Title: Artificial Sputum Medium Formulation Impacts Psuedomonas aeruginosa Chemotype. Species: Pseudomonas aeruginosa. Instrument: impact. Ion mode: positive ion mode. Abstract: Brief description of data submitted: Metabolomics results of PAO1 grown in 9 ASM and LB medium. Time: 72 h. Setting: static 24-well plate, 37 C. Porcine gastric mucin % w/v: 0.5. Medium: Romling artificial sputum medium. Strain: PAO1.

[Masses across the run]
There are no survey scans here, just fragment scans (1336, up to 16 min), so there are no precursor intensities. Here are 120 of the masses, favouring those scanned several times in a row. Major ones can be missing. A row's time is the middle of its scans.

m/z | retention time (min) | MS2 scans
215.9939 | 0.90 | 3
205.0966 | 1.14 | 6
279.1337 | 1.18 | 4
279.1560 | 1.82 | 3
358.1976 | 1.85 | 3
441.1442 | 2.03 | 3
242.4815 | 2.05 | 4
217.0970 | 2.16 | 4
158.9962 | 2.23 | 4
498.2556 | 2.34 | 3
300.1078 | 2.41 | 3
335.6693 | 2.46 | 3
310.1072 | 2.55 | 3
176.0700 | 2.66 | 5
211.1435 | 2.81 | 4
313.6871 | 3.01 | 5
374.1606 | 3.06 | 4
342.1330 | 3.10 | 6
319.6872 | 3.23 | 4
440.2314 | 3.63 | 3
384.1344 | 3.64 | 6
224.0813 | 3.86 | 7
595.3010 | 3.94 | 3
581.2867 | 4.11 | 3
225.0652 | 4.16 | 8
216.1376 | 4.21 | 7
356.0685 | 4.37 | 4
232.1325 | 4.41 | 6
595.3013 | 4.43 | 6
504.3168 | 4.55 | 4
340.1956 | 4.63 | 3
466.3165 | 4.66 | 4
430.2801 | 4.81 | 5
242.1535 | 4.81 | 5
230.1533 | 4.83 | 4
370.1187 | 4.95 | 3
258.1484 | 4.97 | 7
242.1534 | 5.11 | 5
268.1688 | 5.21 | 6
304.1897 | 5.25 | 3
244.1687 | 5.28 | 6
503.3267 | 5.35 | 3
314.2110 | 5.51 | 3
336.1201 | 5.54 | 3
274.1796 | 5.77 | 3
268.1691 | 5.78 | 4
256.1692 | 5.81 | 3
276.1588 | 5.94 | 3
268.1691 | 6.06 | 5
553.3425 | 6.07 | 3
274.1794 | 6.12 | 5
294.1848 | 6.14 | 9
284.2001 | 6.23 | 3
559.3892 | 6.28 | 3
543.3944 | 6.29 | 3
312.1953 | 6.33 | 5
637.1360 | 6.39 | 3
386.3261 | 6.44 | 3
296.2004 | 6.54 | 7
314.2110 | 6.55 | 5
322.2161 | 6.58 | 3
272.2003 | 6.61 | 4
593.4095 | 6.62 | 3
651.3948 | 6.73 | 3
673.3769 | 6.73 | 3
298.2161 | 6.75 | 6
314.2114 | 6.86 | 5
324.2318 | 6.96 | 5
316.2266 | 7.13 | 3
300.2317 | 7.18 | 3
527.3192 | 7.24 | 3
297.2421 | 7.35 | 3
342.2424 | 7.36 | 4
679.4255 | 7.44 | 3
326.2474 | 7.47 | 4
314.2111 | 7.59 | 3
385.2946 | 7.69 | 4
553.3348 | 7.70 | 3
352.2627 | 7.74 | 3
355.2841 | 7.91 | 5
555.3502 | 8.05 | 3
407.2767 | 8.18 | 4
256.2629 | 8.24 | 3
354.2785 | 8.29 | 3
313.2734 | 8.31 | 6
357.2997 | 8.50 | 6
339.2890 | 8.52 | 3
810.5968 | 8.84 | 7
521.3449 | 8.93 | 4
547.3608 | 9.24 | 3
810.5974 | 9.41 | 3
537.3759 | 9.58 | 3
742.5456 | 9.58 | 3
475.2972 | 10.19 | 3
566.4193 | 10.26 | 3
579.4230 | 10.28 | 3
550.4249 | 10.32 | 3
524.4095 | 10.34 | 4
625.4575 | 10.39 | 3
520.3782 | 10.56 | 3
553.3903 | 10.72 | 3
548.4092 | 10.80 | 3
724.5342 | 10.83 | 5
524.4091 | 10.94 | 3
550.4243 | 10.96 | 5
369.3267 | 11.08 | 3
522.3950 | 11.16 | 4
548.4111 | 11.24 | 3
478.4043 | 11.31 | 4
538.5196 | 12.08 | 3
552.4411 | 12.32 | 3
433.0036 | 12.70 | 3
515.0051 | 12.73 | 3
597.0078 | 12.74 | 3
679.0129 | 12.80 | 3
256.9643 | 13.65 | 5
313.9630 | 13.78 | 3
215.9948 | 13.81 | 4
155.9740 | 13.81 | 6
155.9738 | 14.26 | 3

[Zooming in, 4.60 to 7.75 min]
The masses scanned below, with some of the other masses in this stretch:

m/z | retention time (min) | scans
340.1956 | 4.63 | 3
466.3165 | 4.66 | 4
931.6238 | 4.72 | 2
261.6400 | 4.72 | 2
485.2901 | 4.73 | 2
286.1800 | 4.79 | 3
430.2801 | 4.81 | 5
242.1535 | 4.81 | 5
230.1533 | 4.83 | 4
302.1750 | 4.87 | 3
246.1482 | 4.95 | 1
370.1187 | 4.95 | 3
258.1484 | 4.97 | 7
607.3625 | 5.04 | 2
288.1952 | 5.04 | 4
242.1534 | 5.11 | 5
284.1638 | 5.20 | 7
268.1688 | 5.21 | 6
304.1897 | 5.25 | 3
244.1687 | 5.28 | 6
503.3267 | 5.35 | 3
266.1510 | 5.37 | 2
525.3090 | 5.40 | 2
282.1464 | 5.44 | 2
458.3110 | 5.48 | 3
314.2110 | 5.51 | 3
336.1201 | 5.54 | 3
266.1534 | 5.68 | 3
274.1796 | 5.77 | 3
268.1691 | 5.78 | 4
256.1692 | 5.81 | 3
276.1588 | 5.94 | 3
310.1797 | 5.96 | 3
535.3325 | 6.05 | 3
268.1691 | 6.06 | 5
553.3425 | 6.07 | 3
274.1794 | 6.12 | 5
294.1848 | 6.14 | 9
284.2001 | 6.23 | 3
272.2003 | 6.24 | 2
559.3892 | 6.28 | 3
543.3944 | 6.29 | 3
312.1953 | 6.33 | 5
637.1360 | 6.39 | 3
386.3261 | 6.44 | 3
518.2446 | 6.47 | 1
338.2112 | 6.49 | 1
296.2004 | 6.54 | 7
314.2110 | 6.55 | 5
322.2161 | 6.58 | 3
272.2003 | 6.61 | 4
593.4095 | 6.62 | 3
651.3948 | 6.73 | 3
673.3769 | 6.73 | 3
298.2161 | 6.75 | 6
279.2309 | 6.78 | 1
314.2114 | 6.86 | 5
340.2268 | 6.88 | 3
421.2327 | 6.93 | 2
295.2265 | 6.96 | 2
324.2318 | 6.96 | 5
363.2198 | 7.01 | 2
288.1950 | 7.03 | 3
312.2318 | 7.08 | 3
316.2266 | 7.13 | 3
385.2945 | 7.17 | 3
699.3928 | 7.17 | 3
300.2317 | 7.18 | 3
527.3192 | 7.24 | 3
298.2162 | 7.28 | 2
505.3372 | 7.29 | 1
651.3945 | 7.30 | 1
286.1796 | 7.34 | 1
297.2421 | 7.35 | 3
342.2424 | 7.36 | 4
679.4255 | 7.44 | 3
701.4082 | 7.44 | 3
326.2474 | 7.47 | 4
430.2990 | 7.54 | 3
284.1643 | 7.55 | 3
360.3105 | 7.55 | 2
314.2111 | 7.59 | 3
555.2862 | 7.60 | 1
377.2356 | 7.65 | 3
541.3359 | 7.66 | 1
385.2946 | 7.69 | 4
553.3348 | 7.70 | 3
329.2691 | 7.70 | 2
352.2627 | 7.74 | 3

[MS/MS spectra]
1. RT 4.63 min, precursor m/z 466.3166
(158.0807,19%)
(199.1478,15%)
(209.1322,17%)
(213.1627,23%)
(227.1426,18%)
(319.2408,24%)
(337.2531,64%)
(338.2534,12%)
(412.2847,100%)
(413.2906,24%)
C26H43NO6, [M+H]+: glycocholic acid or an isomer (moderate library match). CC(CCC(=O)NCC(=O)O)C1CCC2C3C(O)CC4CC(O)CCC4(C)C3CC(O)C12C Alternative with the same formula: glycohyocholic acid (CC(CCC(=O)NCC(=O)O)C1CCC2C3C(O)C(O)C4CC(O)CCC4(C)C3CCC12C).

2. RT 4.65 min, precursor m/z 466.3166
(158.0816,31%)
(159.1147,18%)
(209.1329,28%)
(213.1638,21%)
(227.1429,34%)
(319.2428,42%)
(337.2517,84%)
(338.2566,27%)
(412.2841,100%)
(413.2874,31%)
Fragments: 412.2841 C26H38NO3+, 337.2517 C24H33O+. C26H43NO6, [M+H]+: glycocholic acid or an isomer (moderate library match). CC(CCC(=O)NCC(=O)O)C1CCC2C3C(O)CC4CC(O)CCC4(C)C3CC(O)C12C Ambiguous: glycohyocholic acid (CC(CCC(=O)NCC(=O)O)C1CCC2C3C(O)C(O)C4CC(O)CCC4(C)C3CCC12C) fits too.

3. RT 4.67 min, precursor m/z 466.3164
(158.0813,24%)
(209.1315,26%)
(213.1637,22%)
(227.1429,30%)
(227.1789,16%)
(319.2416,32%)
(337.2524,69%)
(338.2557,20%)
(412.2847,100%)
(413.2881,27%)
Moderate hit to glycocholic acid, C1(C(C)CCC(=O)NCC(=O)O)CCC2C3C(O)CC4CC(O)CCC4(C)C3CC(O)C12C; C26H43NO6 as [M+H]+. The formula is firmer than the structure. Could also be glycohyocholic acid (CC(CCC(=O)NCC(=O)O)C1CCC2C3C(O)C(O)C4CC(O)CCC4(C)C3CCC12C).

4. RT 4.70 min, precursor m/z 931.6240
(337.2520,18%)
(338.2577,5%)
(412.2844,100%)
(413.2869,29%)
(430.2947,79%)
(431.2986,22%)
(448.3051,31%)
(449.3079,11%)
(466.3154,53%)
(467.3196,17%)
Comes out with scan 1, and together they fit one molecule, C26H43NO6, as [M+H]+ there and [2M+H]+ here. That would make the ion C52H87N2O12+.

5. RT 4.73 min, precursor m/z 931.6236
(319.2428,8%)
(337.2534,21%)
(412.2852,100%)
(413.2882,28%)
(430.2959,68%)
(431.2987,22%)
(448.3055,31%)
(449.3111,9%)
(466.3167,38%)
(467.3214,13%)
Appears at about the same time as scan 1, and together they fit one molecule, C26H43NO6, as [M+H]+ there and [2M+H]+ here. So this ion is probably C52H87N2O12+.

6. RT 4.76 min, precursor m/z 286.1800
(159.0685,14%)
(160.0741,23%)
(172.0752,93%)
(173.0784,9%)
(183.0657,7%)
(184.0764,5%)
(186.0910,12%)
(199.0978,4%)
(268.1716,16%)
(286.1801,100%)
Likely formula C18H23NO2 ([M+H]+, ion C18H24NO2+). (p = 0.92)

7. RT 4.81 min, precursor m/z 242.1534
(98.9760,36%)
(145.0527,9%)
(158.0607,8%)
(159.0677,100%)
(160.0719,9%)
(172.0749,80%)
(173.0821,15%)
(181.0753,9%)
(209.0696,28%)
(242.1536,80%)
Fragment formulas: 172.0749 C11H10NO+, 158.0607 C10H8NO+. Ion formula C16H20NO+; adduct and structure open. (p = 0.97)

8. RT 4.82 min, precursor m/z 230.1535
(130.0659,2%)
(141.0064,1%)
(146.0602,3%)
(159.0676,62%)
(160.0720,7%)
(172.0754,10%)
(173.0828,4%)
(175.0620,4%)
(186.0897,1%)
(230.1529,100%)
Fragments: 172.0754 C11H10NO+, 146.0602 C9H8NO+. Likely formula C15H19NO ([M+H]+, ion C15H20NO+). (p = 0.98).
Possible structures for C15H19NO [M+H]+ (probability): 2-hexyl-1H-quinolin-4-one, CCCCCCc1cc(=O)c2ccccc2[nH]1 (in silico): 19%; 2-(2,3-dimethylbutyl)quinoline-4-one, CC(C)C(C)Cc1cc(=O)c2ccccc2[nH]1: 7%; other: 74%

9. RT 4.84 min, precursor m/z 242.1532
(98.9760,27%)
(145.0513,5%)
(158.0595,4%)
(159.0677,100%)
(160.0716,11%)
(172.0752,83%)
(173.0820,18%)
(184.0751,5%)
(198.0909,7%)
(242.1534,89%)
Assigned ions: 198.0909 C13H12NO+, 184.0751 C12H10NO+, 172.0752 C11H10NO+. Ion formula C16H20NO+; adduct and structure open. (p = 1.00) Likely class: Quinolines and derivatives.

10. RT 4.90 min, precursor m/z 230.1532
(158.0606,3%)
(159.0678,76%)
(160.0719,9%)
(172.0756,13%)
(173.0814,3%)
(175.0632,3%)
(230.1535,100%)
Likely formula C15H19NO ([M+H]+, ion C15H20NO+). (p = 0.99).
Possible structures for C15H19NO [M+H]+ (probability): 2-hexyl-1H-quinolin-4-one, CCCCCCc1cc(=O)c2ccccc2[nH]1 (in silico): 19%; 2-(2,3-dimethylbutyl)quinoline-4-one, CC(C)C(C)Cc1cc(=O)c2ccccc2[nH]1: 7%; other: 74%

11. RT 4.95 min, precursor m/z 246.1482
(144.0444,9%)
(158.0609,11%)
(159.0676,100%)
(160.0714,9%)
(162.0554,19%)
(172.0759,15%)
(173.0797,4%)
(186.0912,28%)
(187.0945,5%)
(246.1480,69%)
Likely formula C15H19NO2 ([M+H]+, ion C15H20NO2+). (p = 1.00). Likely class: Quinolines and derivatives.
Possible structures for C15H19NO2 [M+H]+ (probability): 2-hexyl-1-hydroxyquinolin-4-one, CCCCCCc1cc(=O)c2ccccc2n1O: 47%; other: 53%

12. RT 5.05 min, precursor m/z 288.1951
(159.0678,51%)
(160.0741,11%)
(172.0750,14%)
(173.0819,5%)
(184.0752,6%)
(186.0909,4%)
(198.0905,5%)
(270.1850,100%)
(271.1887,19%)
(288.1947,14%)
Ion formula C18H26NO2+; adduct and structure open. (p = 1.00) Likely class: Quinolines and derivatives.

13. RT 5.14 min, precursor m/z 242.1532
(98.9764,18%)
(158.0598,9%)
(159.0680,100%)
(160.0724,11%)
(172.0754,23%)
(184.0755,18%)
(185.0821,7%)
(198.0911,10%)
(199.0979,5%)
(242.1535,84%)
Fragment formulas: 198.0911 C13H12NO+, 184.0755 C12H10NO+, 172.0754 C11H10NO+. Ion formula C16H20NO+; adduct and structure open. (p = 1.00)

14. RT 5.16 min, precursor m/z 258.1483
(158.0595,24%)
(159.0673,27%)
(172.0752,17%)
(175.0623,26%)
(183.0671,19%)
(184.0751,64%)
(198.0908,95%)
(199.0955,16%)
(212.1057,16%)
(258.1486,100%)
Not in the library, but it fragments like a known compound (CCCCCC=CCc1c(C)c(O)c2ccccc2[n+]1[O-]) offset by -28.0313 = -C2H4. Formula C16H19NO2, [M+H]+.

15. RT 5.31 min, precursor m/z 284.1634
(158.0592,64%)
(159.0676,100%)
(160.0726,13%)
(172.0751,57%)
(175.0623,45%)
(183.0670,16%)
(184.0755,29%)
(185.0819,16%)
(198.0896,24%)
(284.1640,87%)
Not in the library, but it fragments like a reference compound (CCCCCC=CCc1c(C)c(O)c2ccccc2[n+]1[O-]) offset by -2.0157 = -H2. That gives C18H21NO2 ([M+H]+). Most simply two fewer hydrogens (one more ring or double bond), position undetermined. The link is tentative.

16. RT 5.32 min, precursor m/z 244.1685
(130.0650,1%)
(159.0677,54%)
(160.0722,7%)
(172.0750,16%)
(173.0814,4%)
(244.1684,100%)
C16H21NO, seen as [M+H]+; assigned to HHQ, CCCCCCCc1cc(=O)c2ccccc2[nH]1. (p = 1.00). Likely class: Quinolines and derivatives.
Possible structures for C16H21NO [M+H]+ (probability): HHQ, CCCCCCCc1cc(=O)c2ccccc2[nH]1: 100%; other: 0%

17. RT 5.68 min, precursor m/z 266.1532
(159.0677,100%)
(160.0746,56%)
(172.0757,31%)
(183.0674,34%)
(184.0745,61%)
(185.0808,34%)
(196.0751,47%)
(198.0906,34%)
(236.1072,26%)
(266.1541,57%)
Best formula C18H19NO as [M+H]+; not identified further.

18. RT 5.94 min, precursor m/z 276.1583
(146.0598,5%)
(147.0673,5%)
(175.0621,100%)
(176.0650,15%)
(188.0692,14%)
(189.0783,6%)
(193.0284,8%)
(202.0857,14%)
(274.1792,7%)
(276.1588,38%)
Likely formula C16H21NO3 ([M+H]+, ion C16H22NO3+). (p = 0.96). Likely class: Quinolines and derivatives.
Possible structures for C16H21NO3 [M+H]+ (probability): CCCCCCCc1c(O)c(O)c2ccccc2[n+]1[O-] (in silico): 10%; 3-hydroxy-2-(7-hydroxyheptyl)-1H-quinolin-4-one, OCCCCCCCc1nc2ccccc2c(O)c1O (in silico): 3%; other: 87%

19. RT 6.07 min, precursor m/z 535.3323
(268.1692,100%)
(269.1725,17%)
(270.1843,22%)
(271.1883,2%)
Best ion formula, uncertain: C36H43N2O2+. This ion alone may not settle the call. (p = 0.55)

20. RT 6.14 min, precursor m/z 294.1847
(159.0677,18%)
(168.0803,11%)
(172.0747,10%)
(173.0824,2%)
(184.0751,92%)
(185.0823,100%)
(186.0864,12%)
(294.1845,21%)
C20H24NO+ fits the precursor's mass; [M+H]+ of C20H23NO. Structure not assigned.

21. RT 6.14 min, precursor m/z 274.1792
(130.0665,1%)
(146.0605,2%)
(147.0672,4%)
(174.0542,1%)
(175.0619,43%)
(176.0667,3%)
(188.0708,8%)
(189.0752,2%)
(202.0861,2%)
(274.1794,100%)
Peaks explained: 202.0861 C12H12NO2+, 188.0708 C11H10NO2+, 146.0605 C9H8NO+. Likely formula C17H23NO2 ([M+H]+, ion C17H24NO2+). (p = 0.99).
Possible structures for C17H23NO2 [M+H]+ (probability): 3-hydroxy-2-octyl-1H-quinolin-4-one, CCCCCCCCc1nc2ccccc2c(O)c1O (in silico): 10%; CCCCCCCc1[nH]c2ccccc2c(=O)c1OC (in silico): 3%; other: 87%

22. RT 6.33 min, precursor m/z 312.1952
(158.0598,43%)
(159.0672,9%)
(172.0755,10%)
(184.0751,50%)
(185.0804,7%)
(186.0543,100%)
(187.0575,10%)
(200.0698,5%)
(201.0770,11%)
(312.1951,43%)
Assigned product ions: 200.0698 C12H10NO2+, 186.0543 C11H8NO2+, 184.0751 C12H10NO+, 172.0755 C11H10NO+, 158.0598 C10H8NO+. Formula C20H25NO2 ([M+H]+), rings plus double bonds: 9. No structure assigned.

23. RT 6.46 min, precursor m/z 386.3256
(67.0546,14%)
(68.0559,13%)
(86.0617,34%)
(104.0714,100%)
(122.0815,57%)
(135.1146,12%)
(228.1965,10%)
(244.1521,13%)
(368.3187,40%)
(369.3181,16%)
Peaks explained: 228.1965 C13H26NO2+, 122.0815 C4H12NO3+, 104.0714 C4H10NO2+, 67.0546 C5H7+. Ion formula C22H44NO4+; adduct and structure open. (p = 0.98)

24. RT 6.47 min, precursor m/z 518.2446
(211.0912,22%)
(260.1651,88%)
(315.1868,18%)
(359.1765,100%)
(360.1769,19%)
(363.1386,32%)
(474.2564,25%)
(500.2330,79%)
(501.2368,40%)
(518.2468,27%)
Losses from the precursor: H2O to 500.2330, CO2 to 474.2564.

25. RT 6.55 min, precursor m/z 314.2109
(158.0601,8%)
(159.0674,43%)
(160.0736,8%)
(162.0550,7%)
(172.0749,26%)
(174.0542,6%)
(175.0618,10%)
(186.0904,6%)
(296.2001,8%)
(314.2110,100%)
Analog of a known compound (CCCCCC=CCc1c(C)c(O)c2ccccc2[n+]1[O-]); mass difference +28.0313, +C2H4. That gives C20H27NO2 ([M+H]+). The formula is firmer than the structure.

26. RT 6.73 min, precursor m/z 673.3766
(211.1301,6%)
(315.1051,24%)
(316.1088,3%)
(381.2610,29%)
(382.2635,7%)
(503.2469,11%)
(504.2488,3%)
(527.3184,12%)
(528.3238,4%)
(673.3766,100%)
Losses from the precursor: C6H10O4 to 527.3184. [M+Na]+ of C32H58O13; a weak lead is Rha-Rha-C10-C10, CCCCCCCC(CC(=O)O)OC(=O)CC(CCCCCCC)OC1OC(C)C(O)C(O)C1OC1OC(C)C(O)C(O)C1O or something close to it. (p = 0.67) Likely class: Fatty Acyls.

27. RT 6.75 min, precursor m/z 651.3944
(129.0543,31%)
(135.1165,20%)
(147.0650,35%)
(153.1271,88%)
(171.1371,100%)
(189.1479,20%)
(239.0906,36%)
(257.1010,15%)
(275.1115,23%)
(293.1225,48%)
Comes out with scan 26, and the two masses fit one molecule, C32H58O13, as [M+Na]+ there and [M+H]+ here. The ion is then C32H59O13+.
Possible structures for C32H58O13 [M+H]+ (probability): Rha-Rha-C10-C10, CCCCCCCC(CC(=O)O)OC(=O)CC(CCCCCCC)OC1OC(C)C(O)C(O)C1OC1OC(C)C(O)C(O)C1O: 49%; CCCCCCCC(CC(=O)O)OC(=O)CC(CCCCCCC)OC1OC(C)C(O)C(OC2OC(C)C(O)C(O)C2O)C1O: 8%; other: 43%

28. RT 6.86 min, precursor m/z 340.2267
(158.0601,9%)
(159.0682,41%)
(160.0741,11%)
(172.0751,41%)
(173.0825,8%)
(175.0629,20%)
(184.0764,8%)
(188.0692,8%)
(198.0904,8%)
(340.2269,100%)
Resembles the [M+H]+ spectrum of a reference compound (CCCCCC=CCc1c(C)c(O)c2ccccc2[n+]1[O-], m/z 286.1802); the precursor differs by +C4H6. Likely C22H29NO2, observed as [M+H]+. Treat the relationship as a lead only.

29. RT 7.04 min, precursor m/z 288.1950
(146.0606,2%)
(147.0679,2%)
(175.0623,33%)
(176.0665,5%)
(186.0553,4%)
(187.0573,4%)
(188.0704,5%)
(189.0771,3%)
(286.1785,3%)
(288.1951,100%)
Ion formula C18H26NO2+; adduct and structure open. (p = 1.00)

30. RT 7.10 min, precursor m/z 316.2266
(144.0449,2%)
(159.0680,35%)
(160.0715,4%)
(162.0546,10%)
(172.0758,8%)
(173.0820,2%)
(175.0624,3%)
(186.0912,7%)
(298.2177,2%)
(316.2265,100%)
Fragment formulas: 186.0912 C12H12NO+, 172.0758 C11H10NO+, 162.0546 C9H8NO2+, 144.0449 C9H6NO+. Ion formula C20H30NO2+; adduct and structure open. (p = 1.00)

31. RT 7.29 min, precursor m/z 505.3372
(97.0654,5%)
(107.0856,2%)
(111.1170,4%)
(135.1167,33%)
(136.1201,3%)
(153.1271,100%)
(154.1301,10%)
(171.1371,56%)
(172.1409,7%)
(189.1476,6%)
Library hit: Rha-C10-C10; C26H48O9; [M+H]+; CCCCCCCC(CC(=O)O)OC(=O)CC(CCCCCCC)OC1OC(C)C(O)C(O)C1O. Regioisomers cannot be ruled out by MS2.

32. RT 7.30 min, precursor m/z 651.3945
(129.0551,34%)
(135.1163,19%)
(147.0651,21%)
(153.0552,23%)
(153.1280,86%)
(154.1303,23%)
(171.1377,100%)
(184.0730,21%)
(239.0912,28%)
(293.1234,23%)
Assigned ions: 171.1377 C10H19O2+, 153.1280 C10H17O+, 129.0551 C6H9O3+. Likely formula C32H58O13 ([M+H]+, ion C32H59O13+). (p = 0.96).
Possible structures for C32H58O13 [M+H]+ (probability): Rha-Rha-C10-C10, CCCCCCCC(CC(=O)O)OC(=O)CC(CCCCCCC)OC1OC(C)C(O)C(O)C1OC1OC(C)C(O)C(O)C1O: 49%; CCCCCCCC(CC(=O)O)OC(=O)CC(CCCCCCC)OC1OC(C)C(O)C(OC2OC(C)C(O)C(O)C2O)C1O: 8%; other: 43%

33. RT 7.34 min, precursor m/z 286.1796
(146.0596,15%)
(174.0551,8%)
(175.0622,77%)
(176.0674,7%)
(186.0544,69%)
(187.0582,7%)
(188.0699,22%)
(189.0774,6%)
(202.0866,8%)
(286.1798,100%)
Peaks explained: 188.0699 C11H10NO2+, 186.0544 C11H8NO2+. Likely formula C18H23NO2 ([M+H]+, ion C18H24NO2+). (p = 0.96) Likely class: Quinolines and derivatives.

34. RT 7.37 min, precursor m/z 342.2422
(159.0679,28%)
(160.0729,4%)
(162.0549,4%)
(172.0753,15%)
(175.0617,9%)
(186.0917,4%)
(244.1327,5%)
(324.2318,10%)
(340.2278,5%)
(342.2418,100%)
Fragments: 324.2318 C22H30NO+, 172.0753 C11H10NO+. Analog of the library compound (CCCCCC=CCc1c(C)c(O)c2ccccc2[n+]1[O-]); mass difference +56.0626, +C4H8. Likely C22H31NO2, observed as [M+H]+. Treat the relationship as a lead only.

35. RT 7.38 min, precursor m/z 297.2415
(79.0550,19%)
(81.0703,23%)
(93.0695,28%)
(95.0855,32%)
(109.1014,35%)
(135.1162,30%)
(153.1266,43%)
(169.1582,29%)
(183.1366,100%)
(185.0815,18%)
Ion formula C18H33O3+; adduct and structure open. (p = 0.96)

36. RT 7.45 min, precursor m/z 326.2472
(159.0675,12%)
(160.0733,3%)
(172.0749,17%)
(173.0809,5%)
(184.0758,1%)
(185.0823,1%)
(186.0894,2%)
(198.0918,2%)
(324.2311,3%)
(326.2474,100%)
Peaks explained: 198.0918 C13H12NO+, 172.0749 C11H10NO+. Likely formula C22H31NO ([M+H]+, ion C22H32NO+). (p = 0.97) Likely class: Quinolines and derivatives.

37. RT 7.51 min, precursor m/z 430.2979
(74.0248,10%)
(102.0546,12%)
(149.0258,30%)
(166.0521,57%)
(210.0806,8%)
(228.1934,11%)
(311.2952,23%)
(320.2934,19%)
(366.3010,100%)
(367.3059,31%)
Fragment formulas: 366.3010 C22H40NO3+, 320.2934 C21H38NO+, 311.2952 C20H39O2+, 166.0521 C5H12NO3S+, 102.0546 C4H8NO2+. Likely formula C23H43NO4S ([M+H]+, ion C23H44NO4S+). (p = 0.92) Likely class: Carboxylic acids and derivatives.

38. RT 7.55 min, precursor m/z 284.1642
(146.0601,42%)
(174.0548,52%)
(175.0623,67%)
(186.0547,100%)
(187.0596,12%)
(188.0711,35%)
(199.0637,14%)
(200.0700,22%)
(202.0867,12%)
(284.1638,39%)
Best formula C18H21NO2 as [M+H]+; not identified further.

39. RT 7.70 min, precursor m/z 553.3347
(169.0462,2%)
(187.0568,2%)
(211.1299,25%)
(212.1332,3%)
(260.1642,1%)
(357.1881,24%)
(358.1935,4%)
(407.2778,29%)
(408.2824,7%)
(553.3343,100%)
Fragments: 211.1299 C10H20NaO3+, 187.0568 C6H12NaO5+, 169.0462 C6H10NaO4+. Likely formula C28H50O9 ([M+Na]+, ion C28H50NaO9+). (p = 0.99). Likely class: Fatty Acyls.
Possible structures for C28H50O9 [M+Na]+ (probability): CCCCCCC=CCC(CC(=O)OC(CCCCCCC)CC(=O)O)OC1OC(C)C(O)C(O)C1O: 12%; CCCCCCCC=CC(CC(=O)O)OC(=O)CC(CCCCCCC)OC1OC(C)C(O)C(O)C1O (in silico): 11%; other: 77%

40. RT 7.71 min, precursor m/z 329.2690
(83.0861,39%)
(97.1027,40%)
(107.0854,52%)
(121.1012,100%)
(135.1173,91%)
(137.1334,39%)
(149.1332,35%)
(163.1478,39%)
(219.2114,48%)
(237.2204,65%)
Likely formula C19H36O4 ([M+H]+, ion C19H37O4+). (p = 0.96)

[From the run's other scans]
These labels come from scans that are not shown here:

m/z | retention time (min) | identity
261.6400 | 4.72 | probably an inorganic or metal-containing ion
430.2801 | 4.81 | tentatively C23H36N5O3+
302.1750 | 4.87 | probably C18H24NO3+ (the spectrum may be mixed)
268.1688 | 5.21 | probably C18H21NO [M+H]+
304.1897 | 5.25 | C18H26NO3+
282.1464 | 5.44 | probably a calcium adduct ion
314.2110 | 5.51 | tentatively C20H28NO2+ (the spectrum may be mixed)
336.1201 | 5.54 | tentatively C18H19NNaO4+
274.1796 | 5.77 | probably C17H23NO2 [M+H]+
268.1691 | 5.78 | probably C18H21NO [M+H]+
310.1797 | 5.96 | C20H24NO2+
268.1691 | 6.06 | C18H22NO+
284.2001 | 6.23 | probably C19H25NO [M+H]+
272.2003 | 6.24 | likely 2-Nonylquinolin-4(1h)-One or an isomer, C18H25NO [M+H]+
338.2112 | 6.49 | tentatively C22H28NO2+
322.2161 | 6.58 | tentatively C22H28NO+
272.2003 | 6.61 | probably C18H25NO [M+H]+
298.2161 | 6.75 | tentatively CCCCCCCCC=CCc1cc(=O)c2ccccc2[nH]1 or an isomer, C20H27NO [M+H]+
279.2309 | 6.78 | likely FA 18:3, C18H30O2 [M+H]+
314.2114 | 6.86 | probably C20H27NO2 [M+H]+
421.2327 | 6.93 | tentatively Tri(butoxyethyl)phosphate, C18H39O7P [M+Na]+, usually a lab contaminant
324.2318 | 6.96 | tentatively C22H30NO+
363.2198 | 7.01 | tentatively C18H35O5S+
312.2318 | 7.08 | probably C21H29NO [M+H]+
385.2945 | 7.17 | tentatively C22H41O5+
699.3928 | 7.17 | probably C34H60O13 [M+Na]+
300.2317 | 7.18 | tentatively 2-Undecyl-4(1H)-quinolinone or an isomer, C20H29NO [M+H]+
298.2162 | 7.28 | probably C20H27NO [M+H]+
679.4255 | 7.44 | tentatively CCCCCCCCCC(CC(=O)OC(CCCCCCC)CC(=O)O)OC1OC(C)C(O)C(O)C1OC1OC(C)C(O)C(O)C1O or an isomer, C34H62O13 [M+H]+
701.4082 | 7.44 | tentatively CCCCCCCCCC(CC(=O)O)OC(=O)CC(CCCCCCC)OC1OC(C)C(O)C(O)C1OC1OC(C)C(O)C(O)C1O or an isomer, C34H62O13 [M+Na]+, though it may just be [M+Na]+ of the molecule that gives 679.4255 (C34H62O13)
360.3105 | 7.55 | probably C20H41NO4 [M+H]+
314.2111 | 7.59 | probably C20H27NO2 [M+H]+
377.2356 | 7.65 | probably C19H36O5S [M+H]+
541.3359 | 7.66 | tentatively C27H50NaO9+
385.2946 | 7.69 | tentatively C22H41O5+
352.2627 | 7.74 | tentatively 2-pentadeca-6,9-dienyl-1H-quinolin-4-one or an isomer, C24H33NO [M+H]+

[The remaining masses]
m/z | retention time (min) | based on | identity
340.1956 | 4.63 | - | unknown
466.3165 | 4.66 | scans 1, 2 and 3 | tentatively glycocholic acid or an isomer, C26H43NO6 [M+H]+
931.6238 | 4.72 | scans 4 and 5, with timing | probably [2M+H]+ of the molecule that gives 466.3165 (tentatively glycocholic acid or an isomer)
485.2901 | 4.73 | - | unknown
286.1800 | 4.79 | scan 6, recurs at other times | probably C18H23NO2 [M+H]+ (perhaps background, or a peak's tail)
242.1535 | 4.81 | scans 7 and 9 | C16H20NO+
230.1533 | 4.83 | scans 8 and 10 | probably C15H19NO [M+H]+
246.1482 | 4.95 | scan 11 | probably C15H19NO2 [M+H]+
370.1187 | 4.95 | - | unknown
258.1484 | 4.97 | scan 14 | probably C16H19NO2 [M+H]+
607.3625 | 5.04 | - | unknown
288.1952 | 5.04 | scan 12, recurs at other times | C18H26NO2+ (perhaps background, or a peak's tail)
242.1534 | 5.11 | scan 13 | C16H20NO+
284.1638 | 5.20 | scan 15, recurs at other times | probably C18H21NO2 [M+H]+ (perhaps background, or a peak's tail)
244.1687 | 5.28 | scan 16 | HHQ, C16H21NO [M+H]+
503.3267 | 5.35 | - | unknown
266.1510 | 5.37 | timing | probably [M+Na]+ of the molecule that gives 244.1687 (HHQ)
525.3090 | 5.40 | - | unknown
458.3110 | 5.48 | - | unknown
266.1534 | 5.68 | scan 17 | probably C18H19NO [M+H]+
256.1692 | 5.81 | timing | probably [M+H-H2O]+ of the molecule that gives 274.1796 (C17H23NO2)
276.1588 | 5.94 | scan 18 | probably C16H21NO3 [M+H]+
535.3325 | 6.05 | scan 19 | tentatively C36H43N2O2+
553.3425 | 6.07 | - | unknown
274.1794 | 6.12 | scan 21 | probably C17H23NO2 [M+H]+
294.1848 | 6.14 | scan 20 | probably C20H23NO [M+H]+
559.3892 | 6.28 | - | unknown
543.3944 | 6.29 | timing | probably [2M+H]+ of the molecule that gives 272.2003 (likely 2-Nonylquinolin-4(1h)-One or an isomer)
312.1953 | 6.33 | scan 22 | probably C20H25NO2 [M+H]+
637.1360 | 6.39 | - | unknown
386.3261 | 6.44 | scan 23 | C22H44NO4+
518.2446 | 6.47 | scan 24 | unknown
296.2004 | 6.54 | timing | probably [M+H-H2O]+ of the molecule that gives 314.2110 (C20H27NO2)
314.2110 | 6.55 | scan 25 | probably C20H27NO2 [M+H]+
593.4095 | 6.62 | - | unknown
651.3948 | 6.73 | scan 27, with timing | probably [M+H]+ of the molecule that gives 673.3769 (tentatively Rha-Rha-C10-C10 or an isomer)
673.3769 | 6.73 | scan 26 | tentatively Rha-Rha-C10-C10 or an isomer, C32H58O13 [M+Na]+
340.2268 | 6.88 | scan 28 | probably C22H29NO2 [M+H]+
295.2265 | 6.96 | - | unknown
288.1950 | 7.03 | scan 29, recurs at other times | C18H26NO2+ (perhaps background, or a peak's tail)
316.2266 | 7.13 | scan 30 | C20H30NO2+
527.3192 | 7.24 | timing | probably [M+Na]+ of the molecule that gives 505.3372 (putatively Rha-C10-C10 or an isomer)
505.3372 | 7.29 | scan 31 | putatively Rha-C10-C10 or an isomer, C26H48O9 [M+H]+
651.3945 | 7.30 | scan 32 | probably C32H58O13 [M+H]+
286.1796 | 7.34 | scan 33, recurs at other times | probably C18H23NO2 [M+H]+ (perhaps background, or a peak's tail)
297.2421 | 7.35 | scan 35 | C18H33O3+
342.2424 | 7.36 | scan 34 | probably C22H31NO2 [M+H]+
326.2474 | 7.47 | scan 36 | probably C22H31NO [M+H]+
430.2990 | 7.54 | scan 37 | probably C23H43NO4S [M+H]+
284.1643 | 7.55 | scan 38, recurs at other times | probably C18H21NO2 [M+H]+ (perhaps background, or a peak's tail)
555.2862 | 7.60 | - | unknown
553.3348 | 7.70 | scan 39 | probably C28H50O9 [M+Na]+
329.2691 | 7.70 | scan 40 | probably C19H36O4 [M+H]+

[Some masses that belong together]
- At 4.66 min, 2 masses probably come from one molecule, tentatively glycocholic acid or an isomer (C26H43NO6): 466.3165 [M+H]+ and 931.6238 [2M+H]+.
- At 5.28 min, 2 masses probably come from one molecule, HHQ (C16H21NO): 244.1687 [M+H]+ and 266.1510 [M+Na]+.
- At 5.77 min, 2 masses probably come from one molecule, C17H23NO2: 274.1796 [M+H]+ and 256.1692 [M+H-H2O]+.
- At 6.24 min, 2 masses probably come from one molecule, likely 2-Nonylquinolin-4(1h)-One or an isomer (C18H25NO): 272.2003 [M+H]+ and 543.3944 [2M+H]+.
- At 6.55 min, 2 masses probably come from one molecule, C20H27NO2: 314.2110 [M+H]+ and 296.2004 [M+H-H2O]+.
- At 6.73 min, 2 masses probably come from one molecule, tentatively Rha-Rha-C10-C10 or an isomer (C32H58O13): 673.3769 [M+Na]+ and 651.3948 [M+H]+.
- At 7.29 min, 2 masses probably come from one molecule, putatively Rha-C10-C10 or an isomer (C26H48O9): 505.3372 [M+H]+ and 527.3192 [M+Na]+.